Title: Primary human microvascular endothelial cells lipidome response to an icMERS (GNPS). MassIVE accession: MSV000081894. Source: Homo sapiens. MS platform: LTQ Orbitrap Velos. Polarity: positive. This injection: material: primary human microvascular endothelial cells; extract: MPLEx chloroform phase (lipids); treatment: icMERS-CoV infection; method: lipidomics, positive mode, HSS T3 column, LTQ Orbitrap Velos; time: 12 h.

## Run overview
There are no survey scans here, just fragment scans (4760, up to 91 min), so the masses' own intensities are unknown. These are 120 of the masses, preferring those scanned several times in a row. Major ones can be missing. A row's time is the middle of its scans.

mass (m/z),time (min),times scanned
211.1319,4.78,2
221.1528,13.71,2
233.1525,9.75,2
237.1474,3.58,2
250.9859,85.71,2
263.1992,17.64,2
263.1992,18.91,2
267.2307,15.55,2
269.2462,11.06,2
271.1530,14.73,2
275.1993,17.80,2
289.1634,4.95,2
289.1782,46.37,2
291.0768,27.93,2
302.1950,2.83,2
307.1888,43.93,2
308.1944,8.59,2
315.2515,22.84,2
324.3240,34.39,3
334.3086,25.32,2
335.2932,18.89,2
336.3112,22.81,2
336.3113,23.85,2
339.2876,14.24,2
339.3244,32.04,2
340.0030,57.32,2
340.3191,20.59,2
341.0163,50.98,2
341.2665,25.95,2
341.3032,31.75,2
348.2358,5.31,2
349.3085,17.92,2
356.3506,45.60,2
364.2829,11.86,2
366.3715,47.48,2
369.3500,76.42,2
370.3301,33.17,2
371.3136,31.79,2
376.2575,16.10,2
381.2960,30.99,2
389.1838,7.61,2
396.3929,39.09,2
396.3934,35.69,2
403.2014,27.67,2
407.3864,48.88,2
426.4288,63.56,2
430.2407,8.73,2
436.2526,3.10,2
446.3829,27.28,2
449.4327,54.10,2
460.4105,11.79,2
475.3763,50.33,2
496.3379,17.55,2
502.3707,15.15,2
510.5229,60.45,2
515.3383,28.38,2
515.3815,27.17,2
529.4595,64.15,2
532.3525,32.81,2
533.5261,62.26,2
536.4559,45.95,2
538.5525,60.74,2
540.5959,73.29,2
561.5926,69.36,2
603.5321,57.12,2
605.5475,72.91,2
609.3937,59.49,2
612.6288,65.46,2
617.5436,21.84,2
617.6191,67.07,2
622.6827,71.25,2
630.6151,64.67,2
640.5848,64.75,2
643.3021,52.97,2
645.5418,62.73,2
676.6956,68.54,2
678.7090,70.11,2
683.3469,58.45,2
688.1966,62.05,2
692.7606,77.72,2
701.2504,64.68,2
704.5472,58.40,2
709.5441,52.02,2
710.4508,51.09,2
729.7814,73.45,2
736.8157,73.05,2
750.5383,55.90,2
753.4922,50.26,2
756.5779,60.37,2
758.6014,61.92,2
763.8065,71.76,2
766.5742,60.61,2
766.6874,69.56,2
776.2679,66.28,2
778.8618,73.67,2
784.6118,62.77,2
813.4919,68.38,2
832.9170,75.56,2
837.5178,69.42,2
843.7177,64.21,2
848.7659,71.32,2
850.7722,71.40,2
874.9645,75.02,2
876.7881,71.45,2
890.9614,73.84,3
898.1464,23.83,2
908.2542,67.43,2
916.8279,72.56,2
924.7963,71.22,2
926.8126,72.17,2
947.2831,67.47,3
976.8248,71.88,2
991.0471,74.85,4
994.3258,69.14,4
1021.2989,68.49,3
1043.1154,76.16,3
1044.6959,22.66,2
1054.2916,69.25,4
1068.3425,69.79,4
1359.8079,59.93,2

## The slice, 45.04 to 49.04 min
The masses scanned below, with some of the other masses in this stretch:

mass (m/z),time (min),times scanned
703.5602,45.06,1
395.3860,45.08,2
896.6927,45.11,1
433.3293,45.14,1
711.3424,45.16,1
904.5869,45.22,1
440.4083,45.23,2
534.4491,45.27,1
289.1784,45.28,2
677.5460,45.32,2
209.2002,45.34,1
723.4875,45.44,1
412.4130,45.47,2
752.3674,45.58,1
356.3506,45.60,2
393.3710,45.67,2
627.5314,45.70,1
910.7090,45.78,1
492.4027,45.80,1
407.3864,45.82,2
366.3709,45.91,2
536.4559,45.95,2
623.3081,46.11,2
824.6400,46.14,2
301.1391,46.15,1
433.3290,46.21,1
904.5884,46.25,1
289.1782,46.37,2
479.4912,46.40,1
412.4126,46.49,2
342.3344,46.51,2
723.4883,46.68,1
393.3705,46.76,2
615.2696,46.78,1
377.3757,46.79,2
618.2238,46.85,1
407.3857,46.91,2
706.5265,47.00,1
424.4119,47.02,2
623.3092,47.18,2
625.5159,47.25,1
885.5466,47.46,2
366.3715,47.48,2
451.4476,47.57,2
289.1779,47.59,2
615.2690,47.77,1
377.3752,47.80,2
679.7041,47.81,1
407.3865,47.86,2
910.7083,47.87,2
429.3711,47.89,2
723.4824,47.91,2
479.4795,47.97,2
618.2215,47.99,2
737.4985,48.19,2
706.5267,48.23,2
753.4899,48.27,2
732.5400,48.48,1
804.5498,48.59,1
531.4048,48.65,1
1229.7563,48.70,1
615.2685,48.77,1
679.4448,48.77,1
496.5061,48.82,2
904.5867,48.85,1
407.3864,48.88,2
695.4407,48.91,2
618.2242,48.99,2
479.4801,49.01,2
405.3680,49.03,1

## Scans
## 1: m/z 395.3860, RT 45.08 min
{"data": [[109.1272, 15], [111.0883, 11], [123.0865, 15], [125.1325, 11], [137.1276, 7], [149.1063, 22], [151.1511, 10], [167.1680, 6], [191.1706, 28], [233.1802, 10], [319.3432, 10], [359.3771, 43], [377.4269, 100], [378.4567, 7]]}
Ion formula C26H51O2+; adduct and structure open. This scan alone may not settle the call. Some main peaks are unassigned, so the spectrum may be mixed.

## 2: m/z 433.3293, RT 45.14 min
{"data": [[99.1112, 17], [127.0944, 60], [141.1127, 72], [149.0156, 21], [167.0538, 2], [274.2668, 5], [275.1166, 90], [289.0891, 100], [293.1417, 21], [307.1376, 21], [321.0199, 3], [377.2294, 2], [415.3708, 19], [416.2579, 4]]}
Ion formula C27H45O4+; adduct and structure open. This scan alone may not settle the call. Some main peaks are unassigned, so the spectrum may be mixed.

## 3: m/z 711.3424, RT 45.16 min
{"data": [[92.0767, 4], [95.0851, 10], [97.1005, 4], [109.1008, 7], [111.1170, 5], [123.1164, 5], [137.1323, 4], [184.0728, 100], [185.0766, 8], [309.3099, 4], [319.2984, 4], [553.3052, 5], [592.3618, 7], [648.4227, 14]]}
Low-mass fragments fit 111.1170 C8H15+, 109.1008 C8H13+, 95.0851 C7H11+.

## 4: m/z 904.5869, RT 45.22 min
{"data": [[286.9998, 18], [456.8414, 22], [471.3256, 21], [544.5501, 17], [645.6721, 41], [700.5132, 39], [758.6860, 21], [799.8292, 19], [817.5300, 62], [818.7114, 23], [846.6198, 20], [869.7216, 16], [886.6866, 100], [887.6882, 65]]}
Tentative composition C47H87NO13P+. This scan alone may not settle the call.

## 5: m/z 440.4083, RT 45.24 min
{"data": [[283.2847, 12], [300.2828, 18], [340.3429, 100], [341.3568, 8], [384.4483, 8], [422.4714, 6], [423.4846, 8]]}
Ion formula C27H54NO3+; adduct and structure open. This scan alone may not settle the call. Some main peaks are unassigned, so the spectrum may be mixed.

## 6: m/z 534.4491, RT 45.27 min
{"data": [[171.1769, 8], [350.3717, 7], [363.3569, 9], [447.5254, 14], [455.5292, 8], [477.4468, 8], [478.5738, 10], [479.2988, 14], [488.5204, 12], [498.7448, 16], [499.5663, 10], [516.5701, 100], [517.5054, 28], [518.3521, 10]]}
Tentative composition C33H60NO4+. This scan alone may not settle the call. Some main peaks are unassigned, so the spectrum may be mixed.

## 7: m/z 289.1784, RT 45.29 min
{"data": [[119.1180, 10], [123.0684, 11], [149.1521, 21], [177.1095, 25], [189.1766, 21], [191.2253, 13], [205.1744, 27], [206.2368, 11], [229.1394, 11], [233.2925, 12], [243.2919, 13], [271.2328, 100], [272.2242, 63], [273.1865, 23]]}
Tentative composition C18H25O3+. This scan alone may not settle the call. Some main peaks are unassigned, so the spectrum may be mixed.

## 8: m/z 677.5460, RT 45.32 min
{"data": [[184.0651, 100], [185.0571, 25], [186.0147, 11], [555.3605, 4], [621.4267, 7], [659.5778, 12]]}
Candidate ion formulas, none certain: C38H78O7P+, score 0.27.

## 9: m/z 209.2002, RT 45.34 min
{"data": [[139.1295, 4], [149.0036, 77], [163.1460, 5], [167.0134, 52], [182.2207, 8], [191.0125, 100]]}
Ion formula C13H25N2+; adduct and structure open. This scan alone may not settle the call. Some main peaks are unassigned, so the spectrum may be mixed.

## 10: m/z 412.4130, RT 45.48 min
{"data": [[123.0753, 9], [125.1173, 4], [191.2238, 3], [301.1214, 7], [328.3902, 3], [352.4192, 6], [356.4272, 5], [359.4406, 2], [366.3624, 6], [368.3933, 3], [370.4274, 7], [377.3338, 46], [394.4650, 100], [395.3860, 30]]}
Tentative composition C26H54NO2+. Some main peaks are unassigned, so the spectrum may be mixed.

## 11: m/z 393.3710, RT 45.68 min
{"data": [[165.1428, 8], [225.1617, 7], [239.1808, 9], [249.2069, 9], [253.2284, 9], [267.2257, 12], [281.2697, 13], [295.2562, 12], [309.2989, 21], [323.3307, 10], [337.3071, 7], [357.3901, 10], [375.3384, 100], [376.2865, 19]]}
Tentative composition C26H49O2+. This scan alone may not settle the call. Some main peaks are unassigned, so the spectrum may be mixed.

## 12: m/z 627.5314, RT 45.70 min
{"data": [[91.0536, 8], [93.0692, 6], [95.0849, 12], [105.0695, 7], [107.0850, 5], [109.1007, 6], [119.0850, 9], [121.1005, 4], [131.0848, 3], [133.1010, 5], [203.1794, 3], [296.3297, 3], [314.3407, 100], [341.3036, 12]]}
Tentative composition C41H71O4+. Some main peaks are unassigned, so the spectrum may be mixed.

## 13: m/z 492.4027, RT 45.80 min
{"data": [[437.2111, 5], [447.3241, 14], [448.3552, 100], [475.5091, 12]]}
Tentative composition C30H54NO4+. This scan alone may not settle the call. Estimated probability 0.80.
Fragment ions: 448.3552: C28H48O4+•

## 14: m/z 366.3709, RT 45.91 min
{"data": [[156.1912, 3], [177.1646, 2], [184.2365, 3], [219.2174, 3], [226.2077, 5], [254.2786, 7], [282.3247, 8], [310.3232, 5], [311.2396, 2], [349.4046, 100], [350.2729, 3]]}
Ion formula C24H48NO+; adduct and structure open. This scan alone may not settle the call. Some main peaks are unassigned, so the spectrum may be mixed.

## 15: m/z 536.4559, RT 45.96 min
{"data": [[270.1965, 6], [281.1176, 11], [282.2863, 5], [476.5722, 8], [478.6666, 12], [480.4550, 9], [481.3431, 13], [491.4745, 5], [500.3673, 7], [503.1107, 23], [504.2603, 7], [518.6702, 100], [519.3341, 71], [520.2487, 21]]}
Reads as siloxane background ion. This scan alone may not settle the call. Estimated probability 0.93.

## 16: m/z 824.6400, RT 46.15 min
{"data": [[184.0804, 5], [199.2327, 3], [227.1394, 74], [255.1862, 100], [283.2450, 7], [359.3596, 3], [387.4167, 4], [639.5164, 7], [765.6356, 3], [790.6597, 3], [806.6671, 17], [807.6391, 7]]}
Ion formula C44H90NO12+; adduct and structure open. This scan alone may not settle the call. Some main peaks are unassigned, so the spectrum may be mixed.

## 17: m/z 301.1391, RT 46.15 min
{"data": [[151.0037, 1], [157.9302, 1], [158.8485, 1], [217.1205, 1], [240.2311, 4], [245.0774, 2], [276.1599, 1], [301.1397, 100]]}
Likely formula C16H22O4 ([M+Na]+, ion C16H22NaO4+).

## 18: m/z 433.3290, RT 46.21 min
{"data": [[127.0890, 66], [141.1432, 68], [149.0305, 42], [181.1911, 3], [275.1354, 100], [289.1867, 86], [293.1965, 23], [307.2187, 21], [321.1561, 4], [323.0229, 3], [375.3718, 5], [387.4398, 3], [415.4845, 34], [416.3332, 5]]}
Ion formula C27H45O4+; adduct and structure open. This scan alone may not settle the call. Some main peaks are unassigned, so the spectrum may be mixed.

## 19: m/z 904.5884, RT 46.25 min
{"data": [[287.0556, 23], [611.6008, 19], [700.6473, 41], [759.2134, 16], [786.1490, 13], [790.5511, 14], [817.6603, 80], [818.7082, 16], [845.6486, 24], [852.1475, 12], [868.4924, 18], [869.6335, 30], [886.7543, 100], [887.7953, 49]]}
Tentative composition C47H87NO13P+. Some main peaks are unassigned, so the spectrum may be mixed.

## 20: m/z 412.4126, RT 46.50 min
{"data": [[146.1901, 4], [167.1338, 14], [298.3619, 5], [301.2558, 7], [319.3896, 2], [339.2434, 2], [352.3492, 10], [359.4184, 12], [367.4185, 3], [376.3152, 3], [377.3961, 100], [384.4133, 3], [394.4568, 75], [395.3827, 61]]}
Tentative composition C26H54NO2+. Some main peaks are unassigned, so the spectrum may be mixed.

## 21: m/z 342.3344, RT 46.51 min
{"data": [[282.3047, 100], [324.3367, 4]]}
Tentative composition C21H44NO2+. Some main peaks are unassigned, so the spectrum may be mixed.

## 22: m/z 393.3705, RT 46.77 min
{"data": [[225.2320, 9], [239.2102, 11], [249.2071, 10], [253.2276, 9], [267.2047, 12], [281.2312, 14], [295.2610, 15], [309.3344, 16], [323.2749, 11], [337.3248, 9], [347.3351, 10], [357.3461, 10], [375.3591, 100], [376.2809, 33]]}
Tentative composition C26H49O2+.

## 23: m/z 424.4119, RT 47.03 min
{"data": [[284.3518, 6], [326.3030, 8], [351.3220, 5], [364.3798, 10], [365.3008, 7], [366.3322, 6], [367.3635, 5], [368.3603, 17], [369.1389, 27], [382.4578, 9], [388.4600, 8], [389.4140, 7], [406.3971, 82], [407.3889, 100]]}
Tentative composition C27H54NO2+.

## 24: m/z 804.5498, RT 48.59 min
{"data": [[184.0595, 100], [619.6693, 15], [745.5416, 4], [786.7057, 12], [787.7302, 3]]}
Likely the lipid PC 38:7 (C46H78NO8P, [M+H]+). Estimated probability 0.79.
Fragment ions: 184.0595: C8H10NO4+

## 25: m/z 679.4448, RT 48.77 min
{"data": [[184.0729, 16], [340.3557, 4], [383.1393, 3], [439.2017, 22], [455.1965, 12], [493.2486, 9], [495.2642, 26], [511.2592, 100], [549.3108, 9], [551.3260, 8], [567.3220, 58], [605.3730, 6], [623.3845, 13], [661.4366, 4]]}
Tentative composition C42H64O5P+. Estimated probability 0.53.
Fragment ions: 661.4366: C42H62O4P+ (loss of H2O); 623.3845: C38H56O5P+ (loss of C4H8); 605.3730: C38H54O4P+ (loss of C4H10O); 567.3220: C34H48O5P+; 551.3260: C34H48O4P+; 549.3108: C34H46O4P+; 511.2592: C30H40O5P+; 495.2642: C30H40O4P+; 493.2486: C30H38O4P+; 455.1965: C26H32O5P+; 439.2017: C26H32O4P+
Ranked candidates for C42H63O5P [M+H]+: CC(C)(C)c1ccc(OP(=O)(Oc2ccc(C(C)(C)C)cc2C(C)(C)C)Oc2ccc(C(C)(C)CO)cc2C(C)(C)C)c(C(C)(C)C)c1 (in silico) (14%); not listed (86%)

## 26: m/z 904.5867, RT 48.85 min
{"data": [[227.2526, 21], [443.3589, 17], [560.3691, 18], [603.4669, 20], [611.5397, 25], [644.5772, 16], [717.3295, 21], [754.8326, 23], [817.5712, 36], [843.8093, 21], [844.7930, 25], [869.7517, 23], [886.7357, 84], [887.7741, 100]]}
Tentative composition C47H87NO13P+. This scan alone may not settle the call. Some main peaks are unassigned, so the spectrum may be mixed.

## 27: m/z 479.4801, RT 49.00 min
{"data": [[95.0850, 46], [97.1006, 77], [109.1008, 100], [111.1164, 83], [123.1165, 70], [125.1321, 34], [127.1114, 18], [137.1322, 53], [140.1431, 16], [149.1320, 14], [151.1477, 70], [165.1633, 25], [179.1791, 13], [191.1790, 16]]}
Low-mass fragments fit 165.1633 C12H21+, 151.1477 C11H19+, 149.1320 C11H17+, 140.1431 C9H18N+, 137.1322 C10H17+, 127.1114 C8H15O+, 125.1321 C9H17+, 123.1165 C9H15+, 111.1164 C8H15+, 109.1008 C8H13+, 97.1006 C7H13+, 95.0850 C7H11+.

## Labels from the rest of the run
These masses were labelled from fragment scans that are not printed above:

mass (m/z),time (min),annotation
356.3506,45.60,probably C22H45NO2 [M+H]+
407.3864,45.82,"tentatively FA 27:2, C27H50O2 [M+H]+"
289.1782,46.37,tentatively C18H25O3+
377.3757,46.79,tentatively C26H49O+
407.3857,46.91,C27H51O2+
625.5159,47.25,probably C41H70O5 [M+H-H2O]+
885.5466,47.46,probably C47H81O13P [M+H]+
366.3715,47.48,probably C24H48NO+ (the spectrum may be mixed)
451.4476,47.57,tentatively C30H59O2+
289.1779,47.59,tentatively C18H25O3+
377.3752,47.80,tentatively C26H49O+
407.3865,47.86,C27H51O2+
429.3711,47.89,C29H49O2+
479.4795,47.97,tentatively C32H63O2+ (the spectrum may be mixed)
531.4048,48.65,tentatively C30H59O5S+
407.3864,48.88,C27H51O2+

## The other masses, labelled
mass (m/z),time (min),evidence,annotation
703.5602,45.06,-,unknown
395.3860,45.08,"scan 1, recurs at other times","probably C26H51O2+ (the spectrum may be mixed) (perhaps background, or a peak's tail)"
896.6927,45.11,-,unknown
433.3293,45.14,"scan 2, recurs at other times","probably C27H45O4+ (the spectrum may be mixed) (perhaps background, or a peak's tail)"
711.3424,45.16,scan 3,unknown
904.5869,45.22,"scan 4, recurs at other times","tentatively C47H87NO13P+ (perhaps background, or a peak's tail)"
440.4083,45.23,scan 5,probably C27H54NO3+ (the spectrum may be mixed)
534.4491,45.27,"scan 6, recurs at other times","tentatively C33H60NO4+ (the spectrum may be mixed) (perhaps background, or a peak's tail)"
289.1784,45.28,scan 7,tentatively C18H25O3+ (the spectrum may be mixed)
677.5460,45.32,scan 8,unknown
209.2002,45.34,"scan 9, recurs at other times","probably C13H25N2+ (the spectrum may be mixed) (perhaps background, or a peak's tail)"
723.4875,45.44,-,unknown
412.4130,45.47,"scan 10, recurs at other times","tentatively C26H54NO2+ (the spectrum may be mixed) (perhaps background, or a peak's tail)"
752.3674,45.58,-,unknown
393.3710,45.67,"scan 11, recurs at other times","tentatively C26H49O2+ (the spectrum may be mixed) (perhaps background, or a peak's tail)"
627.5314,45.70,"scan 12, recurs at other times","tentatively C41H71O4+ (the spectrum may be mixed) (perhaps background, or a peak's tail)"
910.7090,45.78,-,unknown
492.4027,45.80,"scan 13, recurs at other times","tentatively C30H54NO4+ (perhaps background, or a peak's tail)"
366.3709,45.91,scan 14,probably C24H48NO+ (the spectrum may be mixed)
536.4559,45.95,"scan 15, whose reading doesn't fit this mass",unknown
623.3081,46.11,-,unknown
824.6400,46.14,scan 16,probably C44H90NO12+ (the spectrum may be mixed)
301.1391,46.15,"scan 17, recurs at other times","probably C16H22O4 [M+Na]+ (perhaps background, or a peak's tail)"
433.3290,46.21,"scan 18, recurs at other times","probably C27H45O4+ (the spectrum may be mixed) (perhaps background, or a peak's tail)"
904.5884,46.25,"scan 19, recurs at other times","tentatively C47H87NO13P+ (the spectrum may be mixed) (perhaps background, or a peak's tail)"
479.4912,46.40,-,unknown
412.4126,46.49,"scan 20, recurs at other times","tentatively C26H54NO2+ (the spectrum may be mixed) (perhaps background, or a peak's tail)"
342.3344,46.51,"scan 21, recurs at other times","tentatively C21H44NO2+ (the spectrum may be mixed) (perhaps background, or a peak's tail)"
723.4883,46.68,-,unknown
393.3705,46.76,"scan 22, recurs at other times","tentatively C26H49O2+ (perhaps background, or a peak's tail)"
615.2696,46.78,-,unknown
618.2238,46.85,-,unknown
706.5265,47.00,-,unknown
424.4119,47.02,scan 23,tentatively C27H54NO2+
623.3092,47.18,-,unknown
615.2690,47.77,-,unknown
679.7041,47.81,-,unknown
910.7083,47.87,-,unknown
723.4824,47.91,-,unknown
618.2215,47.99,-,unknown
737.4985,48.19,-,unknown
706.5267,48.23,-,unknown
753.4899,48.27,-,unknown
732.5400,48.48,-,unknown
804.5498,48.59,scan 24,"likely PC 38:7, C46H78NO8P [M+H]+"
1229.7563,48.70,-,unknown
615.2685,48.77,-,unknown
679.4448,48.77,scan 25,tentatively C42H64O5P+
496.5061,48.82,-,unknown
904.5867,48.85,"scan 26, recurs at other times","tentatively C47H87NO13P+ (the spectrum may be mixed) (perhaps background, or a peak's tail)"
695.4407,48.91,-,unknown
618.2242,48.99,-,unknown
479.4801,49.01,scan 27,unknown
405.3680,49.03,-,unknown